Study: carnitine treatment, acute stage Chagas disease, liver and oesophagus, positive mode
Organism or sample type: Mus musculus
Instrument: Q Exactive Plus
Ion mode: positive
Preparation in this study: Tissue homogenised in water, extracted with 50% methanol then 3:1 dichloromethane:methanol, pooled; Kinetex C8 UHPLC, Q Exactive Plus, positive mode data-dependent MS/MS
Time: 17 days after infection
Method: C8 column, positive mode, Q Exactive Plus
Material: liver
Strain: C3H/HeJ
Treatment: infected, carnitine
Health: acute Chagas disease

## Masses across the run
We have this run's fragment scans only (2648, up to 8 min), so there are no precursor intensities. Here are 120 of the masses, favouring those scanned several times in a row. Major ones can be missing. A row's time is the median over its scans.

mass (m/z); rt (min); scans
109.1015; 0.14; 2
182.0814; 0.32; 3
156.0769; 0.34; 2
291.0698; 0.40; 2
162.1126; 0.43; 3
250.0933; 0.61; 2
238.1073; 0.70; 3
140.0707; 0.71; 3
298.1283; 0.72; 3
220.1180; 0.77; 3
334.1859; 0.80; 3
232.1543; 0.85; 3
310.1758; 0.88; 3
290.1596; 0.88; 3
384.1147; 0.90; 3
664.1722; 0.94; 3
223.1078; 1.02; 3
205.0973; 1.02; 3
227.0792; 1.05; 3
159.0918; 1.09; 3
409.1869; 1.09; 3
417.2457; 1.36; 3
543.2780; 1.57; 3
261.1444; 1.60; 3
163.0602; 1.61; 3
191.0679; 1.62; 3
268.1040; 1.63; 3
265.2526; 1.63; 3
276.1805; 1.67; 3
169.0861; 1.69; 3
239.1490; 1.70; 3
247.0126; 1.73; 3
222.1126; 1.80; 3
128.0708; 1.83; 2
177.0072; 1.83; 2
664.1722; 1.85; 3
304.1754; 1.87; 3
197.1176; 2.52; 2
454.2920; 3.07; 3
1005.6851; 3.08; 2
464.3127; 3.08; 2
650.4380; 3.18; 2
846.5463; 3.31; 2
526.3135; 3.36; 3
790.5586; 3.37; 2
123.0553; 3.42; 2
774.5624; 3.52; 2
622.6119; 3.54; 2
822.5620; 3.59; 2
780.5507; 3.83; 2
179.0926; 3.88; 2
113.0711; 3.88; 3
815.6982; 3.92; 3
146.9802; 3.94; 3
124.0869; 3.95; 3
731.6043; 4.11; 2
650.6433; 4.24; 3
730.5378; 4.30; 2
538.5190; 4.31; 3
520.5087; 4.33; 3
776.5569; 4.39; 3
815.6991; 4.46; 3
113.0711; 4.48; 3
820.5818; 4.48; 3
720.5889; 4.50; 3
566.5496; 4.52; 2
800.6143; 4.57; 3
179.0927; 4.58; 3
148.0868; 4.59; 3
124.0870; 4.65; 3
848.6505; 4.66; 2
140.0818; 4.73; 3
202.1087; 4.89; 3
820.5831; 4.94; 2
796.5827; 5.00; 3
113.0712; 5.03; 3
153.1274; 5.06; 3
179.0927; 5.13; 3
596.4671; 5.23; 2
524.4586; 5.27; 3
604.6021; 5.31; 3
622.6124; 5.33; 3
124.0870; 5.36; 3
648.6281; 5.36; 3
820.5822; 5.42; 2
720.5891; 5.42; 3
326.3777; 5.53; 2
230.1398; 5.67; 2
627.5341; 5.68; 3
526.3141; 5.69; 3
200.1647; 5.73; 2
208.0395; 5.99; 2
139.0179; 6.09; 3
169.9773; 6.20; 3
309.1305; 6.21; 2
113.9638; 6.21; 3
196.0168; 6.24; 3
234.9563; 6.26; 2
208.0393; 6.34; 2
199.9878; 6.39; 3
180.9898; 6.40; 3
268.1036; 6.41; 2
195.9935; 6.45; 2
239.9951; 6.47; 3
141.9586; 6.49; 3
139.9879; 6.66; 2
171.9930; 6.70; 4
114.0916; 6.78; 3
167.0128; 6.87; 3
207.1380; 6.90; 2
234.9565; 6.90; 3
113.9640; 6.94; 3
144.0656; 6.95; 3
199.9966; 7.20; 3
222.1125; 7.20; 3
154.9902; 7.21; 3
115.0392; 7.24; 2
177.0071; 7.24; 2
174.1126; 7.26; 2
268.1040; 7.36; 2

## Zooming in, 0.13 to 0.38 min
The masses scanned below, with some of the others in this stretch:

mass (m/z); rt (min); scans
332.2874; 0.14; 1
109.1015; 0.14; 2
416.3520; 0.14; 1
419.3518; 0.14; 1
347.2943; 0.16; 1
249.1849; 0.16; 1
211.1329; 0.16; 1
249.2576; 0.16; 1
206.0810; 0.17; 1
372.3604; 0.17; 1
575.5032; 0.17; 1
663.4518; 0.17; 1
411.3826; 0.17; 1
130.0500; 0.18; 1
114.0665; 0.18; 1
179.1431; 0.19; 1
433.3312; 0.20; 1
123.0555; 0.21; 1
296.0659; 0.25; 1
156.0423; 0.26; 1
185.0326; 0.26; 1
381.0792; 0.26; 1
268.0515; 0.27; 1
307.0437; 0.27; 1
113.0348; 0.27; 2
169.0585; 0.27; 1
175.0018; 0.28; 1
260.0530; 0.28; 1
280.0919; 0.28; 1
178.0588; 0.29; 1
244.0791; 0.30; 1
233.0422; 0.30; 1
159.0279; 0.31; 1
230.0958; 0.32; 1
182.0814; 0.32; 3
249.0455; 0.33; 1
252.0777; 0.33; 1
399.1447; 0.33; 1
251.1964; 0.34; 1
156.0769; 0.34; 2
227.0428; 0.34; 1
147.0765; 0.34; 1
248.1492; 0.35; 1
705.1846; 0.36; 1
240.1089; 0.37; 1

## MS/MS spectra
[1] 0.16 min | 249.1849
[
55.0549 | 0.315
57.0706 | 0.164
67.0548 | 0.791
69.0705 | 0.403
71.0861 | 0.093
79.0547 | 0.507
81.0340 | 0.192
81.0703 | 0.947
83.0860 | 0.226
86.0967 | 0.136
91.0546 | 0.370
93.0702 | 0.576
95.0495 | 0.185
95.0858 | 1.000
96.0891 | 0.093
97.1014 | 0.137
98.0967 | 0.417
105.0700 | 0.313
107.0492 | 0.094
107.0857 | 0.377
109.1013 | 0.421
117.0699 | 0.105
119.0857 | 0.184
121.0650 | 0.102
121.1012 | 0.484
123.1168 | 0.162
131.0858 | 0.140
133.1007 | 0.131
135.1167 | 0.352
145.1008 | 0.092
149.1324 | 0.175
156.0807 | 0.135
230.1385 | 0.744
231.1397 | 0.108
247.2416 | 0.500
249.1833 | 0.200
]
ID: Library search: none. No formula scored well. Small ions: 149.1324 C11H17+, 145.1008 C11H13+, 135.1167 C10H15+, 133.1007 C10H13+, 131.0858 C10H11+, 123.1168 C9H15+, 121.1012 C9H13+, 121.0650 C8H9O+, 119.0857 C9H11+, 117.0699 C9H9+, 109.1013 C8H13+, 107.0857 C8H11+, 105.0700 C8H9+, 98.0967 C6H12N+, 97.1014 C7H13+, 95.0858 C7H11+, 95.0495 C6H7O+, 93.0702 C7H9+, 91.0546 C7H7+, 86.0967 C5H12N+, 83.0860 C6H11+, 81.0703 C6H9+, 81.0340 C5H5O+, 79.0547 C6H7+, 71.0861 C5H11+, 69.0705 C5H9+, 67.0548 C5H7+, 57.0706 C4H9+, 55.0549 C4H7+.

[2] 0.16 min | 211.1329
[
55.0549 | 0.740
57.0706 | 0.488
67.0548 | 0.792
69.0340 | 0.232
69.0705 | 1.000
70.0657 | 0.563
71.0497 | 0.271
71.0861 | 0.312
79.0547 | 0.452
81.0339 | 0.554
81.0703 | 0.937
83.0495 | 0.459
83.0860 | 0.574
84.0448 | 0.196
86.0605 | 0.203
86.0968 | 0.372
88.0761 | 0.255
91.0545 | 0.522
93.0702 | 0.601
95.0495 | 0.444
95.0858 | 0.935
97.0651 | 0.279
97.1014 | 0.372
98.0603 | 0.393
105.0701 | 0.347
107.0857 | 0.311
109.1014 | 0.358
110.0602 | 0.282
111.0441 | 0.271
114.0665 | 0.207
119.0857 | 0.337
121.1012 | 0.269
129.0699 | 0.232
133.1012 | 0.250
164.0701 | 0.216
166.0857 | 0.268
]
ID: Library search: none. No formula scored well. Small ions: 133.1012 C10H13+, 121.1012 C9H13+, 119.0857 C9H11+, 109.1014 C8H13+, 107.0857 C8H11+, 105.0701 C8H9+, 97.1014 C7H13+, 97.0651 C6H9O+, 95.0858 C7H11+, 95.0495 C6H7O+, 93.0702 C7H9+, 91.0545 C7H7+, 88.0761 C4H10NO+, 86.0968 C5H12N+, 83.0860 C6H11+, 83.0495 C5H7O+, 81.0703 C6H9+, 81.0339 C5H5O+, 79.0547 C6H7+, 71.0861 C5H11+, 71.0497 C4H7O+, 69.0705 C5H9+, 69.0340 C4H5O+, 67.0548 C5H7+, 57.0706 C4H9+, 55.0549 C4H7+.

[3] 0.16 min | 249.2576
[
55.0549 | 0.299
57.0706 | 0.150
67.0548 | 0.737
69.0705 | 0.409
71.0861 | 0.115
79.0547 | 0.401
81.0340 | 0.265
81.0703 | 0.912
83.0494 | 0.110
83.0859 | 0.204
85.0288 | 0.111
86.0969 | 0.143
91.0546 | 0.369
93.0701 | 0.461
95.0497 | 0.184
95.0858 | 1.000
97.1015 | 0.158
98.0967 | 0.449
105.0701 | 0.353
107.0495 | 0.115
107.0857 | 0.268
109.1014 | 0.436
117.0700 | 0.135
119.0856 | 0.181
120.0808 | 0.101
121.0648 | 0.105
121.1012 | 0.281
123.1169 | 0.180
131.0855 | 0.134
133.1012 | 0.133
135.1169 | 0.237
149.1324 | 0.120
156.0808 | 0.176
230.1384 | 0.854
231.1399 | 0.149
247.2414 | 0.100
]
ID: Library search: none. No formula scored well. Small ions: 149.1324 C11H17+, 135.1169 C10H15+, 123.1169 C9H15+, 121.1012 C9H13+, 109.1014 C8H13+, 107.0857 C8H11+, 97.1015 C7H13+, 95.0858 C7H11+, 93.0701 C7H9+, 83.0859 C6H11+, 81.0703 C6H9+, 79.0547 C6H7+, 71.0861 C5H11+, 69.0705 C5H9+, 67.0548 C5H7+, 57.0706 C4H9+, 55.0549 C4H7+.

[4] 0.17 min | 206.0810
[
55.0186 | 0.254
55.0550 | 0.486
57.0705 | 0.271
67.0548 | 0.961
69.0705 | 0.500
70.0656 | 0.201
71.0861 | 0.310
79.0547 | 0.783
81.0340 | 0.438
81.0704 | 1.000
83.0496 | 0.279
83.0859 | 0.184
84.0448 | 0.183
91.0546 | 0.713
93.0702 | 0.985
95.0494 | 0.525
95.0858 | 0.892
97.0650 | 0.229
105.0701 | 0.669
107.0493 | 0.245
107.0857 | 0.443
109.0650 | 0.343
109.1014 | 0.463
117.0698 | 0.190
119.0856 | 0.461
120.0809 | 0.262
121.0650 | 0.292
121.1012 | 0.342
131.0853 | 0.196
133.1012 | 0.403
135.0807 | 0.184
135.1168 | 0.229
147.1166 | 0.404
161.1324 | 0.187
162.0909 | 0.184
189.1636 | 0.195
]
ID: Best ion formula, uncertain: C11H12NO3+. Another ion of the same compound would help confirm this. (p = 0.53).
Peak formulas, by exact mass: 162.0909 C10H12NO+ loss of CO2 | 135.0807 C9H11O+ loss of C2HNO2 | 131.0853 C10H11+ loss of CHNO3 | 121.0650 C8H9O+ loss of C3H3NO2 | 120.0809 C8H10N+ loss of C3H2O3 | 119.0856 C9H11+ loss of C2HNO3 | 117.0698 C9H9+ loss of C2H3NO3 | 109.0650 C7H9O+ loss of C4H3NO2 | 107.0857 C8H11+ loss of C3HNO3 | 107.0493 C7H7O+ loss of C4H5NO2 | 105.0701 C8H9+ loss of C3H3NO3 | 97.0650 C6H9O+ loss of C5H3NO2 | 95.0494 C6H7O+ loss of C5H5NO2 | 93.0702 C7H9+ loss of C4H3NO3 | 91.0546 C7H7+ loss of C4H5NO3 | 84.0448 C4H6NO+ loss of C7H6O2 | 83.0496 C5H7O+ loss of C6H5NO2 | 81.0704 C6H9+ loss of C5H3NO3 | 81.0340 C5H5O+ loss of C6H7NO2 | 79.0547 C6H7+ loss of C5H5NO3 | 70.0656 C4H8N+ loss of C7H4O3 | 69.0705 C5H9+ loss of C6H3NO3 | 67.0548 C5H7+ loss of C6H5NO3 | 55.0550 C4H7+ loss of C7H5NO3 | 55.0186 C3H3O+ loss of C8H9NO2

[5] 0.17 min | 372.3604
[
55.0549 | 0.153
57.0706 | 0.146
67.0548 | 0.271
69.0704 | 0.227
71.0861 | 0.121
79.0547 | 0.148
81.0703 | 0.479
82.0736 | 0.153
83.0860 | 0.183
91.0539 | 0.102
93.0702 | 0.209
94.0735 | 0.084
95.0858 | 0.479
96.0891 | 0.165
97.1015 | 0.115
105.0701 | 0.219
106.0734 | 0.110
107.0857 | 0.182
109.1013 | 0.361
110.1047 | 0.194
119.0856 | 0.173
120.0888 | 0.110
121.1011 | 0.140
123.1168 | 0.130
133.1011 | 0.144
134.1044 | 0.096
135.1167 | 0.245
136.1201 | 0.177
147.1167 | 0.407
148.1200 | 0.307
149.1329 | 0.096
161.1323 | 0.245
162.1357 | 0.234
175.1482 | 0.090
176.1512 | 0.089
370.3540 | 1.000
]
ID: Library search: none. No formula scored well. Small ions: 161.1323 C12H17+, 149.1329 C11H17+, 147.1167 C11H15+, 135.1167 C10H15+, 133.1011 C10H13+, 123.1168 C9H15+, 121.1011 C9H13+, 119.0856 C9H11+, 109.1013 C8H13+, 107.0857 C8H11+, 105.0701 C8H9+, 97.1015 C7H13+, 95.0858 C7H11+, 93.0702 C7H9+, 91.0539 C7H7+, 83.0860 C6H11+, 81.0703 C6H9+, 79.0547 C6H7+, 71.0861 C5H11+, 69.0704 C5H9+, 67.0548 C5H7+, 57.0706 C4H9+, 55.0549 C4H7+.

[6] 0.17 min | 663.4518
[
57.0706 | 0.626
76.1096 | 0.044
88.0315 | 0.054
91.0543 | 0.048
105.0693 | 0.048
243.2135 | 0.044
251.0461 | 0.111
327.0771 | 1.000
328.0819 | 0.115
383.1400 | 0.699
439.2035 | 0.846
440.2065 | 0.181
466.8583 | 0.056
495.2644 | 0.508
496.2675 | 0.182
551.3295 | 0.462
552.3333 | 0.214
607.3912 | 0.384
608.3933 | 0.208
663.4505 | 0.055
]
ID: The ion is C42H64O4P+. (p = 0.92). Likely class: Organic phosphoric acids and derivatives. This scan alone may not settle the call.
Peak formulas, by exact mass: 663.4505 precursor | 607.3912 C38H56O4P+ loss of C4H8 | 551.3295 C34H48O4P+ loss of C8H16 | 439.2035 C26H32O4P+ | 383.1400 C22H24O4P+ | 251.0461 C12H12O4P+ | 105.0693 C8H9+ | 91.0543 C7H7+ | 57.0706 C4H9+

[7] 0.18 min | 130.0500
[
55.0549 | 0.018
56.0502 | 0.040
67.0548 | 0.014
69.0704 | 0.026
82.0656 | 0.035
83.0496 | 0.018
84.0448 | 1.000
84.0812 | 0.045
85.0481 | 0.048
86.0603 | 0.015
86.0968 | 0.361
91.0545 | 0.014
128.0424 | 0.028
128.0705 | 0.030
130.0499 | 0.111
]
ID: [M+H]+ of C5H7NO3; probably Pyroglutamic acid, O=C1CCC(C(=O)O)N1 or a near isomer. (p = 0.77). Likely class: Carboxylic acids and derivatives.
Ranked candidates for C5H7NO3 [M+H]+: Pyroglutamic acid, O=C1CCC(C(=O)O)N1 (39%) | 4-hydroxy-2,3-dihydro-1H-pyrrole-2-carboxylic acid, O=C(O)C1CC(O)=CN1 (3%) | none of these (58%)
Peak formulas, by exact mass: 130.0499 precursor | 84.0448 C4H6NO+ loss of CH2O2 | 56.0502 C3H6N+ loss of C2H2O3

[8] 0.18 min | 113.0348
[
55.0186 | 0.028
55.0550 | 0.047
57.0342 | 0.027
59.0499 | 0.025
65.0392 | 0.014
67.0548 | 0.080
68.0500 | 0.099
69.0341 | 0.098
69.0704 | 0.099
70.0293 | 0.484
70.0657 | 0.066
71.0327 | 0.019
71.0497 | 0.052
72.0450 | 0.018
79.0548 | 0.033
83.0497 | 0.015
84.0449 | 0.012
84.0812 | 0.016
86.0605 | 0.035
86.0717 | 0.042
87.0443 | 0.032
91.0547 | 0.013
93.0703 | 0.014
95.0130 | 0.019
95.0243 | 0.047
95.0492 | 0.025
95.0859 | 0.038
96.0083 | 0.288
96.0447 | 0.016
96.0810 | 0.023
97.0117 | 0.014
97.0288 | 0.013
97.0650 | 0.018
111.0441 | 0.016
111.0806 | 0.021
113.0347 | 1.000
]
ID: Likely Uracil, O=c1cc[nH]c(=O)[nH]1 (C4H4N2O2, [M+H]+). (p = 0.71). Likely class: Diazines.
Ranked candidates for C4H4N2O2 [M+H]+: Uracil, O=c1cc[nH]c(=O)[nH]1 (71%) | none of these (29%)
Peak formulas, by exact mass: 113.0347 precursor | 96.0083 C4H2NO2+ loss of NH3 | 95.0243 C4H3N2O+ loss of H2O | 70.0293 C3H4NO+ loss of HNCO | 57.0342 C3H5O+ loss of CN2O | 55.0186 C3H3O+ loss of CH2N2O

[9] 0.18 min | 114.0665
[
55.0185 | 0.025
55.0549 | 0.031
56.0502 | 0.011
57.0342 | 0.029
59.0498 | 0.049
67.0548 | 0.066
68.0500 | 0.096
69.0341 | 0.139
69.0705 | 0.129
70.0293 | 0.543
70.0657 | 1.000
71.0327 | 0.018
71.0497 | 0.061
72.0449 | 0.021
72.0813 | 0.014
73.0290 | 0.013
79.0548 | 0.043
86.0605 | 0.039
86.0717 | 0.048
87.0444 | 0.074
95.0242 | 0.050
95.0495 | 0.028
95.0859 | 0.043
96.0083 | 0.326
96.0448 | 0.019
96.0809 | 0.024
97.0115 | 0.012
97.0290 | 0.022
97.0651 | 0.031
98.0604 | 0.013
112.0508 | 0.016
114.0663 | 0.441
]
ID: Likely formula C4H7N3O ([M+H]+, ion C4H8N3O+).

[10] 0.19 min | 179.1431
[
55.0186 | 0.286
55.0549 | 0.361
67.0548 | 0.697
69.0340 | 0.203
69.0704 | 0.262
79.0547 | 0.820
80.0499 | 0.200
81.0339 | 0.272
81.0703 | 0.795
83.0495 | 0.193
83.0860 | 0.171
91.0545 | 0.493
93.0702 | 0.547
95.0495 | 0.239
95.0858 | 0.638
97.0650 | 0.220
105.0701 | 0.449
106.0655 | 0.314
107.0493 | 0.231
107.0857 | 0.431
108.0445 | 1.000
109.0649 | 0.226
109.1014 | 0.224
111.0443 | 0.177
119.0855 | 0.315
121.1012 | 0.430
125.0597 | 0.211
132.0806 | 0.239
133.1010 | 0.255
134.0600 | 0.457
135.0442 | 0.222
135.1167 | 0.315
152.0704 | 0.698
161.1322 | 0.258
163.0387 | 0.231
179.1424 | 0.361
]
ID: The ion is C12H19O+. (p = 1.00).
Peak formulas, by exact mass: 179.1424 precursor | 161.1322 C12H17+ loss of H2O | 135.1167 C10H15+ loss of C2H4O | 133.1010 C10H13+ loss of C2H6O | 121.1012 C9H13+ loss of C3H6O | 119.0855 C9H11+ loss of C3H8O | 109.1014 C8H13+ loss of C4H6O | 109.0649 C7H9O+ loss of C5H10 | 107.0857 C8H11+ loss of C4H8O | 107.0493 C7H7O+ loss of C5H12 | 105.0701 C8H9+ loss of C4H10O | 97.0650 C6H9O+ loss of C6H10 | 95.0858 C7H11+ loss of C5H8O | 95.0495 C6H7O+ loss of C6H12 | 93.0702 C7H9+ loss of C5H10O | 91.0545 C7H7+ loss of C5H12O | 83.0860 C6H11+ loss of C6H8O | 83.0495 C5H7O+ loss of C7H12 | 81.0703 C6H9+ loss of C6H10O | 81.0339 C5H5O+ loss of C7H14 | 79.0547 C6H7+ loss of C6H12O | 69.0704 C5H9+ loss of C7H10O | 69.0340 C4H5O+ loss of C8H14 | 67.0548 C5H7+ loss of C7H12O | 55.0549 C4H7+ loss of C8H12O | 55.0186 C3H3O+ loss of C9H16

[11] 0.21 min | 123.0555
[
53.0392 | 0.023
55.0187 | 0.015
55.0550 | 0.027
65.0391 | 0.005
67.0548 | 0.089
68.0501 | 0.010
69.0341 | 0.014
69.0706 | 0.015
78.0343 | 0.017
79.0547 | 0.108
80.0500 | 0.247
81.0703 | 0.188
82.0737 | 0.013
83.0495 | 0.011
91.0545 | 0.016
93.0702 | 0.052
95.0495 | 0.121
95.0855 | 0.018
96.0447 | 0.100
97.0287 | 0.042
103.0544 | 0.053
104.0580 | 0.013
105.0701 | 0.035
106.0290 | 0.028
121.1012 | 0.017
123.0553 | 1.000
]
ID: Likely Nicotinamide, NC(=O)c1cccnc1 (C6H6N2O, [M+H]+).

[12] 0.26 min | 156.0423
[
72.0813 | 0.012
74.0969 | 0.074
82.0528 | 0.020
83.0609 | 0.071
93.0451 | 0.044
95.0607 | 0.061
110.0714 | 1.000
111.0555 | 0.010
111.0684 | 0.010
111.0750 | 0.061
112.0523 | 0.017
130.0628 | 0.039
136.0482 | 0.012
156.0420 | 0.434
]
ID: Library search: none. No formula scored well.

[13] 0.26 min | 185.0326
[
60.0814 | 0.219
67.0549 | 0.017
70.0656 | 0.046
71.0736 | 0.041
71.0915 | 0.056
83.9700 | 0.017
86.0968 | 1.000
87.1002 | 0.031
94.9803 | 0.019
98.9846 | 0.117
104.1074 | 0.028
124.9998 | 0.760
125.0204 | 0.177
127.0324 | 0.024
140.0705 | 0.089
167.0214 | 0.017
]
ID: Best ion formula, uncertain: C5H10KN2O3+. Another ion of the same compound would help confirm this.

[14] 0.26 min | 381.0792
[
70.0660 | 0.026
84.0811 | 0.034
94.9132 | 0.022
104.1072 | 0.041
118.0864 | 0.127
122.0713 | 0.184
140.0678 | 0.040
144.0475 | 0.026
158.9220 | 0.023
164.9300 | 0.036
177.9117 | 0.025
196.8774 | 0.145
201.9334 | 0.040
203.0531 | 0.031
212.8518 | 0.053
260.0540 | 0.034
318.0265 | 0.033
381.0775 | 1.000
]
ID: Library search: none. No formula scored well. Small ions: 122.0713 C6H8N3+, 118.0864 C5H12NO2+, 104.1072 C5H14NO+, 84.0811 C5H10N+, 70.0660 C4H8N+.

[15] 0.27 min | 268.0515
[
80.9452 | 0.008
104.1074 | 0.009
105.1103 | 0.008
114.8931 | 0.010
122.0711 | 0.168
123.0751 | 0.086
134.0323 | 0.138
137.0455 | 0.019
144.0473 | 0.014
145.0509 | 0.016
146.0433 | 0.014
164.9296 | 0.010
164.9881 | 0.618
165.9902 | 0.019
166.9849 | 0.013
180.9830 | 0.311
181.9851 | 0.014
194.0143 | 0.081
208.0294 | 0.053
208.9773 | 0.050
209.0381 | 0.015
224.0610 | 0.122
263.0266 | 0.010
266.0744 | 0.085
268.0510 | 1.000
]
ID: Likely Ergothioneine, C[N+](C)(C)C(Cc1cnc([S-])[nH]1)C(=O)O (C9H15N3O2S, [M+K]+). (p = 0.70). Likely class: Carboxylic acids and derivatives. Another ion of the same compound would help confirm this.
Peak formulas, by exact mass: 268.0510 precursor | 180.9830 C5H6KN2OS+ loss of C4H9NO | 164.9881 C5H6KN2S+ loss of C4H9NO2 | 122.0711 C6H8N3+ loss of C3H7KO2S

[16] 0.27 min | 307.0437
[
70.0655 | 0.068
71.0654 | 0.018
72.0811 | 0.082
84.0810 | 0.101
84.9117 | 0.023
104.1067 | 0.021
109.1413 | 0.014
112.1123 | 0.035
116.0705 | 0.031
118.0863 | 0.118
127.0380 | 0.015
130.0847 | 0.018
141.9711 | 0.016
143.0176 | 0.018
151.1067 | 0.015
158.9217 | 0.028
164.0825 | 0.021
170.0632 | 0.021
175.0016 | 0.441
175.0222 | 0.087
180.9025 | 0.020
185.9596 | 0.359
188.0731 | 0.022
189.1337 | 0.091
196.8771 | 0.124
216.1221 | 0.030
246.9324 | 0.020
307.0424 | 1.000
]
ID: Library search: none. Candidate ion formulas, none certain: C8H12N4O7P+ 0.26. Losses from the precursor: C5H8O4 to 175.0016. Small ions: 116.0705 C5H10NO2+, 84.0810 C5H10N+, 72.0811 C4H10N+, 70.0655 C4H8N+.

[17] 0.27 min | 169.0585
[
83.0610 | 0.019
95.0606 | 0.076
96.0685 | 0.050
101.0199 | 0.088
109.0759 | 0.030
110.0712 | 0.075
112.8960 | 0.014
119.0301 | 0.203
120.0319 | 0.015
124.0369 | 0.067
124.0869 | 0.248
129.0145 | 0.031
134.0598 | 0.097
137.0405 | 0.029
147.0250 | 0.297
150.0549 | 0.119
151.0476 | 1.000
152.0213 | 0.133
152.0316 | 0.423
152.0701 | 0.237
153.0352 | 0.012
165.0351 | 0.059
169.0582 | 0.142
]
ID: Likely Glutamine, NC(=O)CCC(N)C(=O)O (C5H10N2O3, [M+Na]+). (p = 0.78). Likely class: Carboxylic acids and derivatives.
Ranked candidates for C5H10N2O3 [M+Na]+: Glutamine, NC(=O)CCC(N)C(=O)O (78%) | none of these (22%)
Peak formulas, by exact mass: 169.0582 precursor | 152.0316 C5H7NNaO3+ loss of NH3 | 151.0476 C5H8N2NaO2+ loss of H2O | 124.0369 C4H7NNaO2+ loss of CH3NO | 95.0606 C5H7N2+

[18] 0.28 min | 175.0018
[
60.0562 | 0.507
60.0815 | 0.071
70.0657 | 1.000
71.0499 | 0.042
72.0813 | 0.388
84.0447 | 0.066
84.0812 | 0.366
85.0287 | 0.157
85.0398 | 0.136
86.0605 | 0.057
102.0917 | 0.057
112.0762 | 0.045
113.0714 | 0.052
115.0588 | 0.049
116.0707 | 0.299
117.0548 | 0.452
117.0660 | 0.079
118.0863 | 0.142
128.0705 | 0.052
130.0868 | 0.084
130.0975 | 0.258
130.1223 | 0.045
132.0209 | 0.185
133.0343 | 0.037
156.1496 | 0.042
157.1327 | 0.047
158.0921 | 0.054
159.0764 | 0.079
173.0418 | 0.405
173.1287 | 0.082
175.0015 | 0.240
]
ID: Best ion formula, uncertain: C5H4KN4O+. Another ion of the same compound would help confirm this. Some main peaks are unassigned, so the spectrum may be mixed.

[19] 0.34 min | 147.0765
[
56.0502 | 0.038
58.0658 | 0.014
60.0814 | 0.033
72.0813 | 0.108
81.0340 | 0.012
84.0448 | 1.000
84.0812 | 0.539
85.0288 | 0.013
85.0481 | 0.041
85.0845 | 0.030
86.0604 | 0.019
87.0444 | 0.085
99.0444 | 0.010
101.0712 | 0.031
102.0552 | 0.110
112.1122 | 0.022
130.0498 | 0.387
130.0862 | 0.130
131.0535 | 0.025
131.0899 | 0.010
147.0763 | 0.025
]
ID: Appears at about the same time as scan 17, and together they fit one molecule, C5H10N2O3, as [M+Na]+ there and [M+H]+ here. Likely Glutamine, NC(=O)CCC(N)C(=O)O (C5H10N2O3, [M+H]+). (p = 0.89). Likely class: Carboxylic acids and derivatives.
Ranked candidates for C5H10N2O3 [M+H]+: Glutamine, NC(=O)CCC(N)C(=O)O (89%) | none of these (11%)
Peak formulas, by exact mass: 147.0763 precursor | 130.0498 C5H8NO3+ loss of NH3 | 102.0552 C4H8NO2+ loss of CH3NO | 87.0444 C4H7O2+ loss of CH4N2O | 84.0448 C4H6NO+ loss of CH5NO2 | 72.0813 C4H10N+ loss of CHNO3

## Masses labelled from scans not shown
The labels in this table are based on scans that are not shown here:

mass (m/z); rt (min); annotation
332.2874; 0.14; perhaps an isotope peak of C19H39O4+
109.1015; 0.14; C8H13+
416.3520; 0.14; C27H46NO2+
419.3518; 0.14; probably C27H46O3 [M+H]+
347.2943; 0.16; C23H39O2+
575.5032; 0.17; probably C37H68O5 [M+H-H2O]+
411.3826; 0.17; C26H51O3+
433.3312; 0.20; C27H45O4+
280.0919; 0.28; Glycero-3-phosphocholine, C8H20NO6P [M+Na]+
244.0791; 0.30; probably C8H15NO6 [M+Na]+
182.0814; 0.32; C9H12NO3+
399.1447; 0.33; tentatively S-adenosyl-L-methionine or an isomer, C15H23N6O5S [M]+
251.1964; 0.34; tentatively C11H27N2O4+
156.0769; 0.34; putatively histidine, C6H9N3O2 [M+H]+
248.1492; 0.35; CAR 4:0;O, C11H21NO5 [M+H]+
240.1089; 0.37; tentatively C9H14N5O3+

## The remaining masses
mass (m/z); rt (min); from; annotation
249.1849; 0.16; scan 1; unknown
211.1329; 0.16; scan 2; unknown
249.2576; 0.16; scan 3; unknown
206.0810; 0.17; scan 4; tentatively C11H12NO3+
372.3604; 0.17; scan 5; unknown
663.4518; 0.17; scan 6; probably C42H64O4P+
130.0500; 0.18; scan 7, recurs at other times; likely Pyroglutamic acid or an isomer, C5H7NO3 [M+H]+ (perhaps background, or a peak's tail)
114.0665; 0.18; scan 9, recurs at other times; probably C4H7N3O [M+H]+ (perhaps background, or a peak's tail)
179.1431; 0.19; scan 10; C12H19O+
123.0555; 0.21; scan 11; likely Nicotinamide, C6H6N2O [M+H]+
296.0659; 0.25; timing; probably [M+K]+ of the molecule that gives 280.0919 (Glycero-3-phosphocholine)
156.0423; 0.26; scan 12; unknown
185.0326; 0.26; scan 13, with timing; probably [M+K]+ of the molecule that gives 147.0765 (likely Glutamine)
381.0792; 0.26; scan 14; unknown
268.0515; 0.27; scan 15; likely Ergothioneine, C9H15N3O2S [M+K]+
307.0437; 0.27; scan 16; unknown
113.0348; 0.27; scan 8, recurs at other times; likely Uracil, C4H4N2O2 [M+H]+ (perhaps background, or a peak's tail)
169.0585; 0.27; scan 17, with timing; probably [M+Na]+ of the molecule that gives 147.0765 (likely Glutamine)
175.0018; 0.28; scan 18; tentatively C5H4KN4O+ (the spectrum may be mixed)
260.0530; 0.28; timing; probably [M+K]+ of the molecule that gives 244.0791 (C8H15NO6)
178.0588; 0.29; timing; probably [M+Na]+ of the molecule that gives 156.0769 (putatively histidine)
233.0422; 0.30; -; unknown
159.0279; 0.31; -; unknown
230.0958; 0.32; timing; probably [M+H]+ of the molecule that gives 268.0515 (likely Ergothioneine)
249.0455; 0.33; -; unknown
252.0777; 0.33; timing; probably [M+Na]+ of the molecule that gives 268.0515 (likely Ergothioneine)
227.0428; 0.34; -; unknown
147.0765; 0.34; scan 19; likely Glutamine, C5H10N2O3 [M+H]+
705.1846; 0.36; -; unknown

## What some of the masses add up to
- At 0.27 min, 3 masses probably come from one molecule, likely Ergothioneine (C9H15N3O2S): 268.0515 [M+K]+, 230.0958 [M+H]+ and 252.0777 [M+Na]+.
- At 0.28 min, 2 masses probably come from one molecule, Glycero-3-phosphocholine (C8H20NO6P): 280.0919 [M+Na]+ and 296.0659 [M+K]+.
- At 0.30 min, 2 masses probably come from one molecule, C8H15NO6: 244.0791 [M+Na]+ and 260.0530 [M+K]+.
- At 0.34 min, 2 masses probably come from one molecule, putatively histidine (C6H9N3O2): 156.0769 [M+H]+ and 178.0588 [M+Na]+.
- At 0.34 min, 3 masses probably come from one molecule, likely Glutamine (C5H10N2O3): 147.0765 [M+H]+, 169.0585 [M+Na]+ and 185.0326 [M+K]+.